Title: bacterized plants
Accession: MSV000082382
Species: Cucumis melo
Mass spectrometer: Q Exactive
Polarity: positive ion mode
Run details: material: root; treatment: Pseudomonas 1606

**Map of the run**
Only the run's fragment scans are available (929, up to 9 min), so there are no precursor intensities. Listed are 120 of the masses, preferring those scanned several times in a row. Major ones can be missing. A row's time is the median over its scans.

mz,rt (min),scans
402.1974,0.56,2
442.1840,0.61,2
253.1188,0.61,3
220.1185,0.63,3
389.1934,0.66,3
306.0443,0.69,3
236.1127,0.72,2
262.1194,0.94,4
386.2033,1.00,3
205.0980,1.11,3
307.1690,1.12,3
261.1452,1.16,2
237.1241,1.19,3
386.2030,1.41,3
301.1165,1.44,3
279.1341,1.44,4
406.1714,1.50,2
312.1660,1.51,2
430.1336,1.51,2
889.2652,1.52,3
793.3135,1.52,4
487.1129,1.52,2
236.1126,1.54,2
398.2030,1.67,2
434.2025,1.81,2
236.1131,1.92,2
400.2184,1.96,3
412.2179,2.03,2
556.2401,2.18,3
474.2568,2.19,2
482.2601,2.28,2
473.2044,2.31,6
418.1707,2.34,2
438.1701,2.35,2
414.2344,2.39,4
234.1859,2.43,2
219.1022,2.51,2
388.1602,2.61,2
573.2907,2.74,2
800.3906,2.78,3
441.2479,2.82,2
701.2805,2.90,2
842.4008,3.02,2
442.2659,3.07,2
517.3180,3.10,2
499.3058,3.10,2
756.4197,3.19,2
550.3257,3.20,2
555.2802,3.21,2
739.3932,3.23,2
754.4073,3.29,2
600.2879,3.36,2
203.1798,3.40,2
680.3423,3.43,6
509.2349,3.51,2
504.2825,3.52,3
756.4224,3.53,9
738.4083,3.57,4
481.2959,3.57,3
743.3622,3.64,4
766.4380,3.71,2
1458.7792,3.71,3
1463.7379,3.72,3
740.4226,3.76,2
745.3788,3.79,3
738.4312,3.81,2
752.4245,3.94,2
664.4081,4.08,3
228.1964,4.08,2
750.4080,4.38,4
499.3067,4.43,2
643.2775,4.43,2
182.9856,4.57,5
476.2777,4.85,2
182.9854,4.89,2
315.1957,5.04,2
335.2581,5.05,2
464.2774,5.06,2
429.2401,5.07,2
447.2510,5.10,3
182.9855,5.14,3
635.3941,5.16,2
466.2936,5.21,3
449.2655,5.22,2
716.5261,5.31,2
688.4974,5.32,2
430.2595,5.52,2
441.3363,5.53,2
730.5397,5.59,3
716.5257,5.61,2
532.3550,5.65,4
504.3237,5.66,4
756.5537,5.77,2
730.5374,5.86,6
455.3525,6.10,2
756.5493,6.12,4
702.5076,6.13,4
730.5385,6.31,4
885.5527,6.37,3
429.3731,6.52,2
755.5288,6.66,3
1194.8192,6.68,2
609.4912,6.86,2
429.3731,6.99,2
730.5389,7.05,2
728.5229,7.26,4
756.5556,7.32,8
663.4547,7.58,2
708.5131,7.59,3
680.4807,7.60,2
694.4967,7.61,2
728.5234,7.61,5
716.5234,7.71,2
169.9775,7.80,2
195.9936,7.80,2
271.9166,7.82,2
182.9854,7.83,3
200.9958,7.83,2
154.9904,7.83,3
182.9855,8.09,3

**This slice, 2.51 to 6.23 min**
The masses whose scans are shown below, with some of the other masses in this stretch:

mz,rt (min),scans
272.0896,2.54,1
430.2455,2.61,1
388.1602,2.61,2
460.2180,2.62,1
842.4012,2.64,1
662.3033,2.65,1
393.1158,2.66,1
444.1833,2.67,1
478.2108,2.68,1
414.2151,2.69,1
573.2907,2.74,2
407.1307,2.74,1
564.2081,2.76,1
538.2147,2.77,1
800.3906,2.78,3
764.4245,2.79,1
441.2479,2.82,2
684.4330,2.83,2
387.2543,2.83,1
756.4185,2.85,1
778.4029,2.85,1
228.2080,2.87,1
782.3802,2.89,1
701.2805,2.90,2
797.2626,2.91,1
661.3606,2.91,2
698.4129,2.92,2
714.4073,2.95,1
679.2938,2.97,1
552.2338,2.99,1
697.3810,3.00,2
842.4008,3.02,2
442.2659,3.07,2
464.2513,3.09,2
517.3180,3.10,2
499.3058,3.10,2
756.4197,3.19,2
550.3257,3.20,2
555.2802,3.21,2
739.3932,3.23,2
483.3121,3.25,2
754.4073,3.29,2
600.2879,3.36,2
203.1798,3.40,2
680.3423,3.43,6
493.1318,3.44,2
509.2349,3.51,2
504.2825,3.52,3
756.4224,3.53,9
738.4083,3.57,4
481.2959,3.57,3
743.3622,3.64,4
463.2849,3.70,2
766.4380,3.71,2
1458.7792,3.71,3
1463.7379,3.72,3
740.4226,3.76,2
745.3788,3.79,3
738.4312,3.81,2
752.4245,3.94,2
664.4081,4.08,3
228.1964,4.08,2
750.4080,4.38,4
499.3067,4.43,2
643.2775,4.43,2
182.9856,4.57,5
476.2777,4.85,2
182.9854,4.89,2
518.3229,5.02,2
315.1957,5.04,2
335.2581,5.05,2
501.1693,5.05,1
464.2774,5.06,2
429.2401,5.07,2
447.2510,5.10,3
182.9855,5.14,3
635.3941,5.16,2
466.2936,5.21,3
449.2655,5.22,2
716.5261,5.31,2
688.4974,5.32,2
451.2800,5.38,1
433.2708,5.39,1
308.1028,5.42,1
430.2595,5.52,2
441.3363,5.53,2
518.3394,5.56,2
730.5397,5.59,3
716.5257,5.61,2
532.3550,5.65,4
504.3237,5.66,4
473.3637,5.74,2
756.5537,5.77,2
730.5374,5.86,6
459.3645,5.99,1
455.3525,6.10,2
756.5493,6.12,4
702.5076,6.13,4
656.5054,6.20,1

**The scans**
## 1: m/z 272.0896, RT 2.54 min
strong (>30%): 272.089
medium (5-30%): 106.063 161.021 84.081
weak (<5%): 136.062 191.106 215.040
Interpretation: Likely formula C13H15NO4 ([M+Na]+, ion C13H15NNaO4+). (p = 0.77).
Assigned peaks:
272.089 precursor
191.106 C12H15O2+ loss of CNNaO2
161.021 C7H6NaO3+ loss of C6H9NO
106.063 C5H9NNa+ loss of C8H6O4
84.081 C5H10N+ loss of C8H5NaO4
Structure candidates for C13H15NO4 [M+Na]+, most likely first:
0.17 1-(3-hydroxybenzoyl)piperidine-2-carboxylic acid, O=C(O)C1CCCCN1C(=O)c1cccc(O)c1
0.83 something else

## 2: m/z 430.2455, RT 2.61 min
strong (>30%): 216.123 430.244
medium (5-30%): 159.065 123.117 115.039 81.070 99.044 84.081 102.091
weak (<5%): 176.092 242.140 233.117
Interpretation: Likely COC(=O)CCC(=O)OCCN1C(C)(C)CC(OC(=O)CCC(=O)OC)CC1(C)C (C21H35NO8, [M+H]+). (p = 0.78). Likely class: Carboxylic acids and derivatives.
Assigned peaks:
430.244 precursor
216.123 C10H18NO4+
176.092 C7H14NO4+
159.065 C7H11O4+ (piece *CCOC(=O)CCC(=O)OC)
123.117 C9H15+
115.039 C5H7O3+ (piece *C(=O)CCC(=O)OC)
102.091 C5H12NO+
99.044 C5H7O2+
84.081 C5H10N+ tetrahydropyridinium (piperidine type)
81.070 C6H9+
Structure candidates for C21H35NO8 [M+H]+, most likely first:
0.78 COC(=O)CCC(=O)OCCN1C(C)(C)CC(OC(=O)CCC(=O)OC)CC1(C)C
0.22 something else

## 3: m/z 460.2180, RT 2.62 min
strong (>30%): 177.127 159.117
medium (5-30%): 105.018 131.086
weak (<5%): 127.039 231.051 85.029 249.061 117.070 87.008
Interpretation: Tentative composition C19H35NNaO10+. A better scan would help confirm this. (p = 0.74).
Assigned peaks:
177.127 C12H17O+
159.117 C12H15+
131.086 C10H11+
105.018 C3H5O4+

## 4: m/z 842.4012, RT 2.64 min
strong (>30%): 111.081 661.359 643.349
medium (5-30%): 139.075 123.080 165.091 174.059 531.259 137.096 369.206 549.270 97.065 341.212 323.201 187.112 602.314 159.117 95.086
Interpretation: By mass alone: 159.117 C12H15+, 137.096 C9H13O+, 123.080 C8H11O+, 111.081 C7H11O+, 97.065 C6H9O+, 95.086 C7H11+. No confident formula. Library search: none.

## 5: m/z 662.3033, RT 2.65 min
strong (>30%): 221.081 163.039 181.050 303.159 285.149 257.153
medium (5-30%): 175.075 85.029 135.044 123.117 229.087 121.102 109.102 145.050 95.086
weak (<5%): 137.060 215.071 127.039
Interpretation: Candidate ion formulas, none certain: C30H48NO15+ 0.74. The first would be C30H44O15 as [M+NH4]+. If C30H48NO15+: peaks explained: 303.159 C18H23O4+, 285.149 C18H21O3+, 257.153 C17H21O2+, 221.081 C12H13O4+, 181.050 C9H9O4+, 175.075 C11H11O2+, 163.039 C9H7O3+, 145.050 C6H9O4+, 135.044 C8H7O2+, 123.117 C9H15+, 121.102 C9H13+, 109.102 C8H13+, 95.086 C7H11+, 85.029 C4H5O2+. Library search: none.

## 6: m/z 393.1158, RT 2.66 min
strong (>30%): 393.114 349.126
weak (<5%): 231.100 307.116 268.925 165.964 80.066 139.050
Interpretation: Neutral losses: CO2 to 349.126. By mass alone: 139.050 C6H7N2O2+. Candidate ion formulas, none certain: C18H22ClN4O2S+ 0.31; C15H17N6O7+ 0.21. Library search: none.

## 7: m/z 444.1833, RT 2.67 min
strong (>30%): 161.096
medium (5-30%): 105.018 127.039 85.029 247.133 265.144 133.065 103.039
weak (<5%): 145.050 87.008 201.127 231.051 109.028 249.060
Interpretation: By mass alone: 127.039 C6H7O3+, 105.018 C3H5O4+, 103.039 C4H7O3+, 85.029 C4H5O2+. Candidate ion formulas, none certain: C27H26NO5+ 0.09. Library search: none.

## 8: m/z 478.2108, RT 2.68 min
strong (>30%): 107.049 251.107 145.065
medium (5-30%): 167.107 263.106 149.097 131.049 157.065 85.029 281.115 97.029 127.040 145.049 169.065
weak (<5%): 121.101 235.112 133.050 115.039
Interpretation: By mass alone: 149.097 C10H13O+, 127.040 C6H7O3+, 107.049 C7H7O+, 97.029 C5H5O2+, 85.029 C4H5O2+. Candidate ion formulas, none certain: C23H33N3O6P+ 0.29. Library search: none.

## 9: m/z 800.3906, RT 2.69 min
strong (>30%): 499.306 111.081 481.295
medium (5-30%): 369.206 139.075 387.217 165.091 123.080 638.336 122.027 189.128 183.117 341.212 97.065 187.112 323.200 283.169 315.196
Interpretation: Likely formula C39H61NO14S ([M+H]+, ion C39H62NO14S+). (p = 0.76). Likely class: Steroids and steroid derivatives.
Assigned peaks:
638.336 C33H52NO9S+ loss of C6H10O5
499.306 C30H43O6+
481.295 C30H41O5+
387.217 C23H31O5+
369.206 C23H29O4+
341.212 C22H29O3+
323.200 C22H27O2+
315.196 C20H27O3+
283.169 C19H23O2+
189.128 C13H17O+
187.112 C13H15O+
183.117 C14H15+
165.091 C10H13O2+
139.075 C8H11O2+
123.080 C8H11O+
122.027 C3H8NO2S+
111.081 C7H11O+
97.065 C6H9O+
Structure candidates for C39H61NO14S [M+H]+, most likely first:
0.14 CC1(C)C(=O)C(OC2OC(CO)C(O)C(O)C2O)CC2C1=CCC1C2(C)C(=O)CC2(C)C(C(C)(O)C(=O)CC(SCC(N)C(=O)O)C(C)(C)O)C(O)CC12C (in silico)
0.86 something else

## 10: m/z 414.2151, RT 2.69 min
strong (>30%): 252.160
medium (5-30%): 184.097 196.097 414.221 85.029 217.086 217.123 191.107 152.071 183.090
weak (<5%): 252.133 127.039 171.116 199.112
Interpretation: By mass alone: 152.071 C8H10NO2+, 85.029 C4H5O2+. No confident formula. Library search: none.

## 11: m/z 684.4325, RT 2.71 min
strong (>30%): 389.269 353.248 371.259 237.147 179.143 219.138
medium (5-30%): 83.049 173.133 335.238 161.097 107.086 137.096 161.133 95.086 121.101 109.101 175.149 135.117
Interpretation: Likely formula C36H58O11 ([M+NH4]+, ion C36H62NO11+). (p = 0.88).
Assigned peaks:
389.269 C24H37O4+
371.259 C24H35O3+
353.248 C24H33O2+
335.238 C24H31O+
219.138 C14H19O2+
179.143 C12H19O+
175.149 C13H19+
173.133 C13H17+
161.133 C12H17+
161.097 C11H13O+
137.096 C9H13O+
135.117 C10H15+
121.101 C9H13+
109.101 C8H13+
107.086 C8H11+
95.086 C7H11+
83.049 C5H7O+

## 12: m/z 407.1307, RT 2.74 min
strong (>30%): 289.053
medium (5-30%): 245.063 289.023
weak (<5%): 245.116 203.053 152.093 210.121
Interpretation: Candidate ion formulas, none certain: C16H27N2O6S2+ 0.09. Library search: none.

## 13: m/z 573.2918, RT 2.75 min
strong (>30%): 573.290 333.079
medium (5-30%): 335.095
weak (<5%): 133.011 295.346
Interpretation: Tentative composition C26H46NaO12+. A better scan would help confirm this. (p = 0.78).
Assigned peaks:
573.290 precursor
335.095 C11H20NaO10+
333.079 C11H18NaO10+

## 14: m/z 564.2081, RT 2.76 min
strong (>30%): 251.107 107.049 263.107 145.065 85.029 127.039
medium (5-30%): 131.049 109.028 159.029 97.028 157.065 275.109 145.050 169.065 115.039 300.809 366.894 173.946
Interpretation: Candidate ion formulas, none certain: C27H34NO12+ 0.74. The first would be C27H30O12 as [M+NH4]+. If C27H34NO12+: assigned product ions: 263.107 C18H15O2+, 251.107 C17H15O2+, 169.065 C12H9O+, 159.029 C6H7O5+, 157.065 C11H9O+, 145.065 C10H9O+, 145.050 C6H9O4+, 131.049 C9H7O+, 127.039 C6H7O3+, 115.039 C5H7O3+, 109.028 C6H5O2+, 107.049 C7H7O+, 97.028 C5H5O2+, 85.029 C4H5O2+. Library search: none.

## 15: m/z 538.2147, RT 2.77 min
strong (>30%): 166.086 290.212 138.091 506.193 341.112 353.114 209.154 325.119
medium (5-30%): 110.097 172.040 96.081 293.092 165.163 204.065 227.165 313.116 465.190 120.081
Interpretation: By mass alone: 165.163 C12H21+, 120.081 C8H10N+, 110.097 C7H12N+, 96.081 C6H10N+. No confident formula. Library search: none.

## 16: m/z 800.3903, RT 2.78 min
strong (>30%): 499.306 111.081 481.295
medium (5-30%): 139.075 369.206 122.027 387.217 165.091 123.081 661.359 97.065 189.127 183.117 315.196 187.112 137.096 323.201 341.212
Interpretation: Likely formula C39H61NO14S ([M+H]+, ion C39H62NO14S+). (p = 0.76). Likely class: Steroids and steroid derivatives.
Assigned peaks:
661.359 C36H53O11+ loss of C3H9NO3S
499.306 C30H43O6+
481.295 C30H41O5+
387.217 C23H31O5+
369.206 C23H29O4+
341.212 C22H29O3+
323.201 C22H27O2+
315.196 C20H27O3+
189.127 C13H17O+
187.112 C13H15O+
183.117 C14H15+
165.091 C10H13O2+
139.075 C8H11O2+
137.096 C9H13O+
123.081 C8H11O+
122.027 C3H8NO2S+
111.081 C7H11O+
97.065 C6H9O+
Structure candidates for C39H61NO14S [M+H]+, most likely first:
0.14 CC1(C)C(=O)C(OC2OC(CO)C(O)C(O)C2O)CC2C1=CCC1C2(C)C(=O)CC2(C)C(C(C)(O)C(=O)CC(SCC(N)C(=O)O)C(C)(C)O)C(O)CC12C (in silico)
0.86 something else

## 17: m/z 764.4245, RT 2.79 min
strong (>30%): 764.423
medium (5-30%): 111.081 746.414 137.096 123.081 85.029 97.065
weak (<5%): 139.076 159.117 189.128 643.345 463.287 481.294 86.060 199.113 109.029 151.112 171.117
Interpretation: Neutral losses: H2O to 746.414. By mass alone: 171.117 C13H15+, 159.117 C12H15+, 137.096 C9H13O+, 123.081 C8H11O+, 111.081 C7H11O+, 109.029 C6H5O2+, 97.065 C6H9O+, 86.060 C4H8NO+, 85.029 C4H5O2+. No confident formula. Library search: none.

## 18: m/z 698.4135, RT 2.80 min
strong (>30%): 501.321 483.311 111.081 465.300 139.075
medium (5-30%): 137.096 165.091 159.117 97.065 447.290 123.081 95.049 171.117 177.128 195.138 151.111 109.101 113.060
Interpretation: Tentatively CC(C)(O)C=CC(=O)C(C)(O)C1C(O)CC2(C)C3CC=C4C(CC(OC5OC(CO)C(O)C(O)C5O)C(O)C4(C)C)C3(C)C(=O)CC12C or a related isomer (C36H56O12, [M+NH4]+). (p = 0.51). Likely class: Steroids and steroid derivatives.
Assigned peaks:
501.321 C30H45O6+ loss of C6H15NO6
195.138 C12H19O2+
177.128 C12H17O+
171.117 C13H15+
165.091 C10H13O2+
159.117 C12H15+
151.111 C10H15O+
139.075 C8H11O2+
137.096 C9H13O+
123.081 C8H11O+
113.060 C6H9O2+
111.081 C7H11O+
109.101 C8H13+
97.065 C6H9O+
95.049 C6H7O+

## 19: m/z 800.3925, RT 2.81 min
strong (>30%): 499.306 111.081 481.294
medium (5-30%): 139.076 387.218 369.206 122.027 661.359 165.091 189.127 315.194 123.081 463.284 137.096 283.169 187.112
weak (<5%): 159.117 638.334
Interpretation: Likely formula C39H61NO14S ([M+H]+, ion C39H62NO14S+). (p = 0.74). Likely class: Steroids and steroid derivatives.
Assigned peaks:
661.359 C36H53O11+ loss of C3H9NO3S
499.306 C30H43O6+
481.294 C30H41O5+
463.284 C30H39O4+
387.218 C23H31O5+
369.206 C23H29O4+
315.194 C20H27O3+
283.169 C19H23O2+
187.112 C13H15O+
165.091 C10H13O2+
159.117 C12H15+
139.076 C8H11O2+
137.096 C9H13O+
123.081 C8H11O+
122.027 C3H8NO2S+
111.081 C7H11O+
Structure candidates for C39H61NO14S [M+H]+, most likely first:
0.14 CC1(C)C(=O)C(OC2OC(CO)C(O)C(O)C2O)CC2C1=CCC1C2(C)C(=O)CC2(C)C(C(C)(O)C(=O)CC(SCC(N)C(=O)O)C(C)(C)O)C(O)CC12C (in silico)
0.86 something else

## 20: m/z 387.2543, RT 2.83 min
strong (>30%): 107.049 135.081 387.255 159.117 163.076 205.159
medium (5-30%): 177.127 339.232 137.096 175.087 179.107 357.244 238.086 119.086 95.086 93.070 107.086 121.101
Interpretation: Composition C24H35O4+; not identified further. (p = 0.99).
Assigned peaks:
387.255 precursor
357.244 C23H33O3+ loss of CH2O
339.232 C23H31O2+ loss of CH4O2
205.159 C14H21O+ loss of C10H14O3
179.107 C11H15O2+
177.127 C12H17O+
163.076 C10H11O2+
159.117 C12H15+
137.096 C9H13O+
135.081 C9H11O+
121.101 C9H13+
119.086 C9H11+
107.086 C8H11+
107.049 C7H7O+
95.086 C7H11+
93.070 C7H9+

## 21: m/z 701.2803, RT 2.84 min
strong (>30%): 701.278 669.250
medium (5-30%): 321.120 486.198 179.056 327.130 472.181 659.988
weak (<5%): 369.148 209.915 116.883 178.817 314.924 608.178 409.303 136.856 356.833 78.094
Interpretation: Composition C35H42N4NaO10+; not identified further. A better scan would help confirm this.

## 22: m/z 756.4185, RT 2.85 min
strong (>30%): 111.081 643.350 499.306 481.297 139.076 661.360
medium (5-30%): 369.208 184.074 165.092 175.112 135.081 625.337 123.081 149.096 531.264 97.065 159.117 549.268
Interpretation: Likely formula C38H58O14 ([M+NH4]+, ion C38H62NO14+). (p = 0.98). Likely class: Steroids and steroid derivatives.
Assigned peaks:
661.360 C36H53O11+
643.350 C36H51O10+
625.337 C36H49O9+
549.268 C29H41O10+
531.264 C22H43O14+
499.306 C30H43O6+
369.208 C23H29O4+
175.112 C12H15O+
165.092 C10H13O2+
159.117 C12H15+
149.096 C10H13O+
139.076 C8H11O2+
135.081 C9H11O+
123.081 C8H11O+
111.081 C7H11O+
97.065 C6H9O+
Structure candidates for C38H58O14 [M+NH4]+, most likely first:
0.14 CC(=O)OC(C)(C)C=CC(=O)C(C)(O)C1C(O)CC2(C)C3C(O)C=C4C(CC(OC5OC(CO)C(O)C(O)C5O)C(O)C4(C)C)C3(C)C(=O)CC12C (in silico)
0.86 something else

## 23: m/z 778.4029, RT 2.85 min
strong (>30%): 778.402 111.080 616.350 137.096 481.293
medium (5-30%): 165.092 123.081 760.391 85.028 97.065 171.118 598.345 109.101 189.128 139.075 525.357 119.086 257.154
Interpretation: Composition C38H61NNaO14+; not identified further. This ion alone may not settle the call. (p = 0.90).
Assigned peaks:
778.402 precursor
760.391 C38H59NNaO13+ loss of H2O
616.350 C34H50NO9+
598.345 C27H52NO13+ loss of C11H9NaO
481.293 C28H42NaO5+
257.154 C17H21O2+
189.128 C13H17O+
165.092 C10H13O2+
139.075 C8H11O2+
137.096 C9H13O+
123.081 C8H11O+
119.086 C9H11+
111.080 C7H11O+
109.101 C8H13+
97.065 C6H9O+
85.028 C4H5O2+

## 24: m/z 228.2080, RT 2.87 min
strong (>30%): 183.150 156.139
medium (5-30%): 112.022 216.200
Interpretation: Tentative composition C12H26N3O+. A better scan would help confirm this. (p = 0.84).
Assigned peaks:
183.150 C10H19N2O+ loss of C2H7N
156.139 C9H18NO+ loss of C3H8N2

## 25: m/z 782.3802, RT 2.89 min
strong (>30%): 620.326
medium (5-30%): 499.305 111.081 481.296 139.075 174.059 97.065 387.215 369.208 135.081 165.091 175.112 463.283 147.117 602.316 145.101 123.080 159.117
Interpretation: Likely formula C39H59NO13S ([M+H]+, ion C39H60NO13S+). (p = 0.75). Likely class: Steroids and steroid derivatives. A better scan would help confirm this.
Assigned peaks:
620.326 C33H50NO8S+ loss of C6H10O5
602.316 C33H48NO7S+ loss of C6H12O6
499.305 C30H43O6+
481.296 C30H41O5+
463.283 C30H39O4+
369.208 C23H29O4+
175.112 C12H15O+
174.059 C7H12NO2S+
165.091 C10H13O2+
159.117 C12H15+
147.117 C11H15+
145.101 C11H13+
139.075 C8H11O2+
135.081 C9H11O+
123.080 C8H11O+
111.081 C7H11O+
97.065 C6H9O+

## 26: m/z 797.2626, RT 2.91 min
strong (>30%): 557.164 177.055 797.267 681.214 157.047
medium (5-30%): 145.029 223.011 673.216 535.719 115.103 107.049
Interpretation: Likely formula C38H46O17 ([M+Na]+, ion C38H46NaO17+). (p = 0.74).
Assigned peaks:
797.267 precursor
681.214 C33H38NaO14+ loss of C5H8O3
673.216 C33H37O15+ loss of C5H9NaO2
177.055 C10H9O3+
157.047 C5H10NaO4+
145.029 C9H5O2+
107.049 C7H7O+

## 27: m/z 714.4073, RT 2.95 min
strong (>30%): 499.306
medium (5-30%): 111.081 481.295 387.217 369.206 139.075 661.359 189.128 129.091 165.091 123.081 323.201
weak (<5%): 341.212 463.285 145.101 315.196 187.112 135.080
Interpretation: Composition C36H60NO13+; not identified further. Some main peaks are unassigned, so the spectrum may be mixed.

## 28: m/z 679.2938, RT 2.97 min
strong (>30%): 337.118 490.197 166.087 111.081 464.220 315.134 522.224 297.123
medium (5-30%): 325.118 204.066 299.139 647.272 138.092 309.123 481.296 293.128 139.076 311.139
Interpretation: By mass alone: 138.092 C8H12NO+, 111.081 C7H11O+. No confident formula. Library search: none.

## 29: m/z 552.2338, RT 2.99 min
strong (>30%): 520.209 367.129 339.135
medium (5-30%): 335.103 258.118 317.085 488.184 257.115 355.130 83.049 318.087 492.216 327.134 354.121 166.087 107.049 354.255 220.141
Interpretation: Likely formula C29H33N3O8 ([M+H]+, ion C29H34N3O8+). (p = 0.84). Likely class: Tetrapyrroles and derivatives. A better scan would help confirm this.
Assigned peaks:
520.209 C28H30N3O7+ loss of CH4O
367.129 C20H19N2O5+ loss of C9H15NO3
355.130 C19H19N2O5+ loss of C10H15NO3
339.135 C19H19N2O4+
335.103 C19H15N2O4+
327.134 C18H19N2O4+
318.087 C18H12N3O3+
317.085 C11H15N3O8+•
258.118 C8H20NO8+
257.115 C14H15N3O2+•
166.087 C9H12NO2+
107.049 C7H7O+
83.049 C5H7O+

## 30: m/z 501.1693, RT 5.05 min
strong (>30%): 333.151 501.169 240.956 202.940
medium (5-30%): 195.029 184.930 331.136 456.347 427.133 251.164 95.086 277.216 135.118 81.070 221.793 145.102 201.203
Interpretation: By mass alone: 135.118 C10H15+, 95.086 C7H11+, 81.070 C6H9+. No confident formula. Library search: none.

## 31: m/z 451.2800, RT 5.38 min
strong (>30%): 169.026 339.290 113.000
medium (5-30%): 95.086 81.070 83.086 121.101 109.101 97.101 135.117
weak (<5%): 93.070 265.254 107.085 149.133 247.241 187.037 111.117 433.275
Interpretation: Tentatively CCCCCCCCC=CCCCCCCCC(=O)OCC(O)COP(=O)(O)OC or a related isomer (C22H43O7P, [M+H]+). (p = 0.63).
Assigned peaks:
339.290 C21H39O3+ loss of CH5O4P
265.254 C18H33O+ loss of C4H11O6P
169.026 C4H10O5P+
135.117 C10H15+
121.101 C9H13+
113.000 CH6O4P+
109.101 C8H13+
97.101 C7H13+
95.086 C7H11+
93.070 C7H9+
83.086 C6H11+
81.070 C6H9+

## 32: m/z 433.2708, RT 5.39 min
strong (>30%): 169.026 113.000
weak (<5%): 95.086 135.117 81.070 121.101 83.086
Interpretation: Comes out with scan 31, and together they fit one molecule, C22H43O7P, as [M+H]+ there and [M+H-H2O]+ here. So this ion is probably C22H42O6P+.
Assigned peaks:
169.026 C4H10O5P+
113.000 CH6O4P+

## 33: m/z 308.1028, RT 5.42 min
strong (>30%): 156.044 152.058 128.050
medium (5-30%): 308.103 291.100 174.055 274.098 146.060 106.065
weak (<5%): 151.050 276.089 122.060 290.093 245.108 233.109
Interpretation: Likely Toluidine red, Cc1ccc(N=Nc2c(O)ccc3ccccc23)c([N+](=O)[O-])c1 (C17H13N3O3, [M+H]+). (p = 0.72). Likely class: Naphthalenes.
Assigned peaks:
308.103 precursor
291.100 C17H13N3O2+•
174.055 C10H8NO2+ loss of C7H6N2O
156.044 C10H6NO+ loss of C7H8N2O2
152.058 C7H8N2O2+•
151.050 C7H7N2O2+ loss of C10H7NO
146.060 C9H8NO+ loss of C8H6N2O2
128.050 C9H6N+ loss of C8H8N2O3
106.065 C7H8N+
Structure candidates for C17H13N3O3 [M+H]+, most likely first:
0.72 Toluidine red, Cc1ccc(N=Nc2c(O)ccc3ccccc23)c([N+](=O)[O-])c1
0.04 1-[(2-methyl-4-nitrophenyl)diazenyl]naphthalen-2-ol, Cc1cc([N+](=O)[O-])ccc1N=Nc1c(O)ccc2ccccc12
0.04 1-[(3-methyl-4-nitrophenyl)diazenyl]naphthalen-2-ol, Cc1cc(N=Nc2c(O)ccc3ccccc23)ccc1[N+](=O)[O-]
0.03 1-[(4-methyl-3-nitrophenyl)diazenyl]naphthalen-2-ol, Cc1ccc(N=Nc2c(O)ccc3ccccc23)cc1[N+](=O)[O-]
0.17 something else

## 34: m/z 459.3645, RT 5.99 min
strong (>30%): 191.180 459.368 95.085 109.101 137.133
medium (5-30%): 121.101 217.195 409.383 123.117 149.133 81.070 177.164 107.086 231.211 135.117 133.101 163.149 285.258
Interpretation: By mass alone: 163.149 C12H19+, 149.133 C11H17+, 137.133 C10H17+, 135.117 C10H15+, 133.101 C10H13+, 123.117 C9H15+, 121.101 C9H13+, 109.101 C8H13+, 107.086 C8H11+, 95.085 C7H11+, 81.070 C6H9+. Candidate ion formulas, none certain: C30H51OS+ 0.44; C33H47O+ 0.21. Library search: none.

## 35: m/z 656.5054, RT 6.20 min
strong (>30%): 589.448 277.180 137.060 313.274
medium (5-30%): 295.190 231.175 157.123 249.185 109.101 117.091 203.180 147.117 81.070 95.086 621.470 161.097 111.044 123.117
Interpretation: By mass alone: 157.123 C9H17O2+, 147.117 C11H15+, 123.117 C9H15+, 111.044 C6H7O2+, 109.101 C8H13+, 95.086 C7H11+, 81.070 C6H9+. No confident formula. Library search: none.

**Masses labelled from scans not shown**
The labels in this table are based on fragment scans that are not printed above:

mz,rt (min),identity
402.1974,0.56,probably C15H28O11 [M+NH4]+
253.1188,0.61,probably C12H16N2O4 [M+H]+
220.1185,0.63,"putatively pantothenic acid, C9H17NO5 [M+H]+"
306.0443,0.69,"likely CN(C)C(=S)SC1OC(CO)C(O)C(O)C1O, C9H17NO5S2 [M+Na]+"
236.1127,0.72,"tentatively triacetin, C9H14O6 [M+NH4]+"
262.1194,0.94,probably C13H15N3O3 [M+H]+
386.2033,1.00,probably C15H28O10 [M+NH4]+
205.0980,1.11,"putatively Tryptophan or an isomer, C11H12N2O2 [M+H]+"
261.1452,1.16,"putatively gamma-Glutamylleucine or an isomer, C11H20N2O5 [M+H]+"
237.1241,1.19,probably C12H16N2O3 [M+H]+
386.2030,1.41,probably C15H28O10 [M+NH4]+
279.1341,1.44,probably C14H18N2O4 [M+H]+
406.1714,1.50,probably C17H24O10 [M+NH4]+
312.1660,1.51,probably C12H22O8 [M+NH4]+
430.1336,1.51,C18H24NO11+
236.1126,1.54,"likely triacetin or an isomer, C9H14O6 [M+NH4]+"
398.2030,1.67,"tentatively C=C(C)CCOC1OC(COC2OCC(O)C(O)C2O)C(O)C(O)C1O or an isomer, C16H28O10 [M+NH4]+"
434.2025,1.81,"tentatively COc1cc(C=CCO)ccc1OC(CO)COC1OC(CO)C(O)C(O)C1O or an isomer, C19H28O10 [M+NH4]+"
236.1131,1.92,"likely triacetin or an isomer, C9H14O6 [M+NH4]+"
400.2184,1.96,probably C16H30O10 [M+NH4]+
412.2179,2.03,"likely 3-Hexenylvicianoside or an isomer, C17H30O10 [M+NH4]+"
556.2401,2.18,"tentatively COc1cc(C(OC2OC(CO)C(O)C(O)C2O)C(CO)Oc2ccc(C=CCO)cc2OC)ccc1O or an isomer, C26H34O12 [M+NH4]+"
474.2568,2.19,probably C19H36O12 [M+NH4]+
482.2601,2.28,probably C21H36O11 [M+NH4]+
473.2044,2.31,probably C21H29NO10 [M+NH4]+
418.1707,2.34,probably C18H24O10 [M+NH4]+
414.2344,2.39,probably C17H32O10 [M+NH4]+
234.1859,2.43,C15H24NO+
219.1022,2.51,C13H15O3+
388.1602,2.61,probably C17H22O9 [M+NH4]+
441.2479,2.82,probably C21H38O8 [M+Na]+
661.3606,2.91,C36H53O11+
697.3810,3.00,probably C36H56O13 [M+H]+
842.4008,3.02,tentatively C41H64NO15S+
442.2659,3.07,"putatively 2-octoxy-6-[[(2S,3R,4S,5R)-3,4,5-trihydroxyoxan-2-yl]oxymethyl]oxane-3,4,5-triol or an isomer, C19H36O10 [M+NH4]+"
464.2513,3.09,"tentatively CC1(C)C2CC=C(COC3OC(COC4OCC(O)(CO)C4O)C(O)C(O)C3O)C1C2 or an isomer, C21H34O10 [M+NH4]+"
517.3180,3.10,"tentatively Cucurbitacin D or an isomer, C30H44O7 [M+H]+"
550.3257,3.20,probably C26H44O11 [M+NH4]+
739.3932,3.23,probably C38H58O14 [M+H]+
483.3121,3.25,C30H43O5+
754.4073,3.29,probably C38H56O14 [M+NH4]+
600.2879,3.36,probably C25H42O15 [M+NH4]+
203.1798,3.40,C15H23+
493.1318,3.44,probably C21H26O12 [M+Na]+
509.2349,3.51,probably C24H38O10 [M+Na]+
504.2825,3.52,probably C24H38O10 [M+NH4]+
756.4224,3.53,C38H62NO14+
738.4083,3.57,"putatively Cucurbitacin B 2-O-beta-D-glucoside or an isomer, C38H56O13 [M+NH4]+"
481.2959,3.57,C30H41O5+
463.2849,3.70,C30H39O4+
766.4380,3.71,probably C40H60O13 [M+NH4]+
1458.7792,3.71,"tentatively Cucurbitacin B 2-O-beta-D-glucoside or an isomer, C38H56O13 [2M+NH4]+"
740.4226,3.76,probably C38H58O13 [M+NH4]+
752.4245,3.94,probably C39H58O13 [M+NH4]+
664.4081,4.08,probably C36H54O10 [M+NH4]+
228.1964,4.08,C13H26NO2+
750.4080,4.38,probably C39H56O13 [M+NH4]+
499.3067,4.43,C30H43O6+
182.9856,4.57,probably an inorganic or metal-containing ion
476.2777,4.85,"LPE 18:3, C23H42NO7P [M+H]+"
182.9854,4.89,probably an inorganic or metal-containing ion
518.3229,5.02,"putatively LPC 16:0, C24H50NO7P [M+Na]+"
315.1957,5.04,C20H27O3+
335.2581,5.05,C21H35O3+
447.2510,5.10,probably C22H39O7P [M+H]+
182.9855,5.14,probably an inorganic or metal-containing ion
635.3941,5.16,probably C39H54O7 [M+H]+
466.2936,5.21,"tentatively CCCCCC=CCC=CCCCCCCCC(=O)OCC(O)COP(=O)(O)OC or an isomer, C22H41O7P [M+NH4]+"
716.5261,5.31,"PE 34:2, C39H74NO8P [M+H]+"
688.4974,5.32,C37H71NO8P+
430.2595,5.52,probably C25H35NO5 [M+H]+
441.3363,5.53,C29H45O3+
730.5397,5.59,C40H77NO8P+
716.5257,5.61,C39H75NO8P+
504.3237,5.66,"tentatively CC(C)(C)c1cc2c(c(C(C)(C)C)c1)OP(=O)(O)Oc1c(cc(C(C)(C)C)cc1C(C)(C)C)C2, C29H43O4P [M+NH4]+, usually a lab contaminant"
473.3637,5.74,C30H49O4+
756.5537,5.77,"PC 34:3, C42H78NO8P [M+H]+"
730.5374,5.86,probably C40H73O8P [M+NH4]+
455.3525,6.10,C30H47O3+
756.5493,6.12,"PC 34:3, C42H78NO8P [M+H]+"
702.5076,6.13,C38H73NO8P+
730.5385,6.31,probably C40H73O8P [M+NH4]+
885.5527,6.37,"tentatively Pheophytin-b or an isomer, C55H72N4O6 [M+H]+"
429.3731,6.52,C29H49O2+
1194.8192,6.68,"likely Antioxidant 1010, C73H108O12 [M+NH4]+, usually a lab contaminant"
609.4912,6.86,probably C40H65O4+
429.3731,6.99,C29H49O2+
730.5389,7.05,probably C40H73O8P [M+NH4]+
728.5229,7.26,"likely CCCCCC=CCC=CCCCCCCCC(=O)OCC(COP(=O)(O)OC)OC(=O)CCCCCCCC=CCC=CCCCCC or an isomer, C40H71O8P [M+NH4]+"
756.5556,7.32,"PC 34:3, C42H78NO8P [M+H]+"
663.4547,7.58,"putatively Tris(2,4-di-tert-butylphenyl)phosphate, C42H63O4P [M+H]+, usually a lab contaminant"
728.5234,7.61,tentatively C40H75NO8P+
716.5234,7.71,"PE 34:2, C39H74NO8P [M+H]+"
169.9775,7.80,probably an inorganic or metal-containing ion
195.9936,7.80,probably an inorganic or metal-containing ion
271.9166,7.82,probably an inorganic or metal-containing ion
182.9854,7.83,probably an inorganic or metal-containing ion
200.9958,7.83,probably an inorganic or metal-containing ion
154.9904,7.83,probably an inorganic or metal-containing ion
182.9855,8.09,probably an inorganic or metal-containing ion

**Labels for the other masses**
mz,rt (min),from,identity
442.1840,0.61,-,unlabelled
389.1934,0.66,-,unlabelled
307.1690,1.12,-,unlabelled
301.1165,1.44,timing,probably [M+Na]+ of the molecule that gives 279.1341 (C14H18N2O4)
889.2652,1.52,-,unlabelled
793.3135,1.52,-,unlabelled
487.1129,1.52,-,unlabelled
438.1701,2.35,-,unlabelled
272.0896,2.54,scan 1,probably C13H15NO4 [M+Na]+
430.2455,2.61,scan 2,"likely COC(=O)CCC(=O)OCCN1C(C)(C)CC(OC(=O)CCC(=O)OC)CC1(C)C, C21H35NO8 [M+H]+, usually a lab contaminant"
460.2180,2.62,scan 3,tentatively C19H35NNaO10+
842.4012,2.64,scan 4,unlabelled
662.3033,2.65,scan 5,unlabelled
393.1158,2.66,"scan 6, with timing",probably [M+Na]+ of the molecule that gives 388.1602 (C17H22O9)
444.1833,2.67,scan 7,unlabelled
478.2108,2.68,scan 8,unlabelled
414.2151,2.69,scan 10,unlabelled
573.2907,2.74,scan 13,tentatively C26H46NaO12+
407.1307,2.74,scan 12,unlabelled
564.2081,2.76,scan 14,unlabelled
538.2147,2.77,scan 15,unlabelled
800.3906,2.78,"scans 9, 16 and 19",probably C39H61NO14S [M+H]+
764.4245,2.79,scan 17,unlabelled
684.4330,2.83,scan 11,probably C36H58O11 [M+NH4]+
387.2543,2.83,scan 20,C24H35O4+
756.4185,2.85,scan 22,probably C38H58O14 [M+NH4]+
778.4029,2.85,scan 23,probably C38H61NNaO14+
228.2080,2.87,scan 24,tentatively C12H26N3O+
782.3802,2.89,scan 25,probably C39H59NO13S [M+H]+
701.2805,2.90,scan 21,probably C35H42N4NaO10+
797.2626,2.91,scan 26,probably C38H46O17 [M+Na]+
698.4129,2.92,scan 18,"tentatively CC(C)(O)C=CC(=O)C(C)(O)C1C(O)CC2(C)C3CC=C4C(CC(OC5OC(CO)C(O)C(O)C5O)C(O)C4(C)C)C3(C)C(=O)CC12C or an isomer, C36H56O12 [M+NH4]+"
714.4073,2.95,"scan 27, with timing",probably [M+NH4]+ of the molecule that gives 697.3810 (C36H56O13)
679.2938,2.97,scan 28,unlabelled
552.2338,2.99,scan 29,probably C29H33N3O8 [M+H]+
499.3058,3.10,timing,probably [M+H-H2O]+ of the molecule that gives 517.3180 (tentatively Cucurbitacin D or an isomer)
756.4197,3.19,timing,probably [M+NH4]+ of the molecule that gives 739.3932 (C38H58O14)
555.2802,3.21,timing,probably [M+Na]+ of the molecule that gives 550.3257 (C26H44O11)
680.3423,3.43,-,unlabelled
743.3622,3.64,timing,probably [M+Na]+ of the molecule that gives 738.4083 (putatively Cucurbitacin B 2-O-beta-D-glucoside or an isomer)
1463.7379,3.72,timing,probably [2M+Na]+ of the molecule that gives 1458.7792 (tentatively Cucurbitacin B 2-O-beta-D-glucoside or an isomer)
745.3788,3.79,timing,probably [M+Na]+ of the molecule that gives 740.4226 (C38H58O13)
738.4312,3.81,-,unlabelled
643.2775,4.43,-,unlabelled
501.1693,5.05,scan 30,unlabelled
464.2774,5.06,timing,probably [M+NH4]+ of the molecule that gives 447.2510 (C22H39O7P)
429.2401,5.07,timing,probably [M+H-H2O]+ of the molecule that gives 447.2510 (C22H39O7P)
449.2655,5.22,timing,probably [M+H]+ of the molecule that gives 466.2936 (tentatively CCCCCC=CCC=CCCCCCCCC(=O)OCC(O)COP(=O)(O)OC or an isomer)
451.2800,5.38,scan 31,"tentatively CCCCCCCCC=CCCCCCCCC(=O)OCC(O)COP(=O)(O)OC or an isomer, C22H43O7P [M+H]+"
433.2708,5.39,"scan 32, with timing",probably [M+H-H2O]+ of the molecule that gives 451.2800 (tentatively CCCCCCCCC=CCCCCCCCC(=O)OCC(O)COP(=O)(O)OC or an isomer)
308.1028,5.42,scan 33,"likely Toluidine red, C17H13N3O3 [M+H]+"
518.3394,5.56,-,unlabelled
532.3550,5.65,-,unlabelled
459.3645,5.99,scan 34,unlabelled
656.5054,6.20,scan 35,unlabelled
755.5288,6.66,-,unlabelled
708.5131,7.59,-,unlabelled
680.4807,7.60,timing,"probably [M+NH4]+ of the molecule that gives 663.4547 (putatively Tris(2,4-di-tert-butylphenyl)phosphate), usually a lab contaminant"
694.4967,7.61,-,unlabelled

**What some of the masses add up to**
- At 1.44 min, 2 masses probably come from one molecule, C14H18N2O4: 279.1341 [M+H]+ and 301.1165 [M+Na]+.
- At 2.61 min, 2 masses probably come from one molecule, C17H22O9: 388.1602 [M+NH4]+ and 393.1158 [M+Na]+.
- At 3.00 min, 2 masses probably come from one molecule, C36H56O13: 697.3810 [M+H]+ and 714.4073 [M+NH4]+.
- At 3.10 min, 2 masses probably come from one molecule, tentatively Cucurbitacin D or an isomer (C30H44O7): 517.3180 [M+H]+ and 499.3058 [M+H-H2O]+.
- At 3.20 min, 2 masses probably come from one molecule, C26H44O11: 550.3257 [M+NH4]+ and 555.2802 [M+Na]+.
- At 3.23 min, 2 masses probably come from one molecule, C38H58O14: 739.3932 [M+H]+ and 756.4197 [M+NH4]+.
- At 3.57 min, 2 masses probably come from one molecule, putatively Cucurbitacin B 2-O-beta-D-glucoside or an isomer (C38H56O13): 738.4083 [M+NH4]+ and 743.3622 [M+Na]+.
- At 3.71 min, 2 masses probably come from one molecule, tentatively Cucurbitacin B 2-O-beta-D-glucoside or an isomer (C38H56O13): 1458.7792 [2M+NH4]+ and 1463.7379 [2M+Na]+.
- At 3.76 min, 2 masses probably come from one molecule, C38H58O13: 740.4226 [M+NH4]+ and 745.3788 [M+Na]+.
- At 5.10 min, 3 masses probably come from one molecule, C22H39O7P: 447.2510 [M+H]+, 464.2774 [M+NH4]+ and 429.2401 [M+H-H2O]+.
- At 5.21 min, 2 masses probably come from one molecule, tentatively CCCCCC=CCC=CCCCCCCCC(=O)OCC(O)COP(=O)(O)OC or an isomer (C22H41O7P): 466.2936 [M+NH4]+ and 449.2655 [M+H]+.
- At 5.38 min, 2 masses probably come from one molecule, tentatively CCCCCCCCC=CCCCCCCCC(=O)OCC(O)COP(=O)(O)OC or an isomer (C22H43O7P): 451.2800 [M+H]+ and 433.2708 [M+H-H2O]+.
- At 7.58 min, 2 masses probably come from one molecule, putatively Tris(2,4-di-tert-butylphenyl)phosphate (C42H63O4P), usually a lab contaminant: 663.4547 [M+H]+ and 680.4807 [M+NH4]+.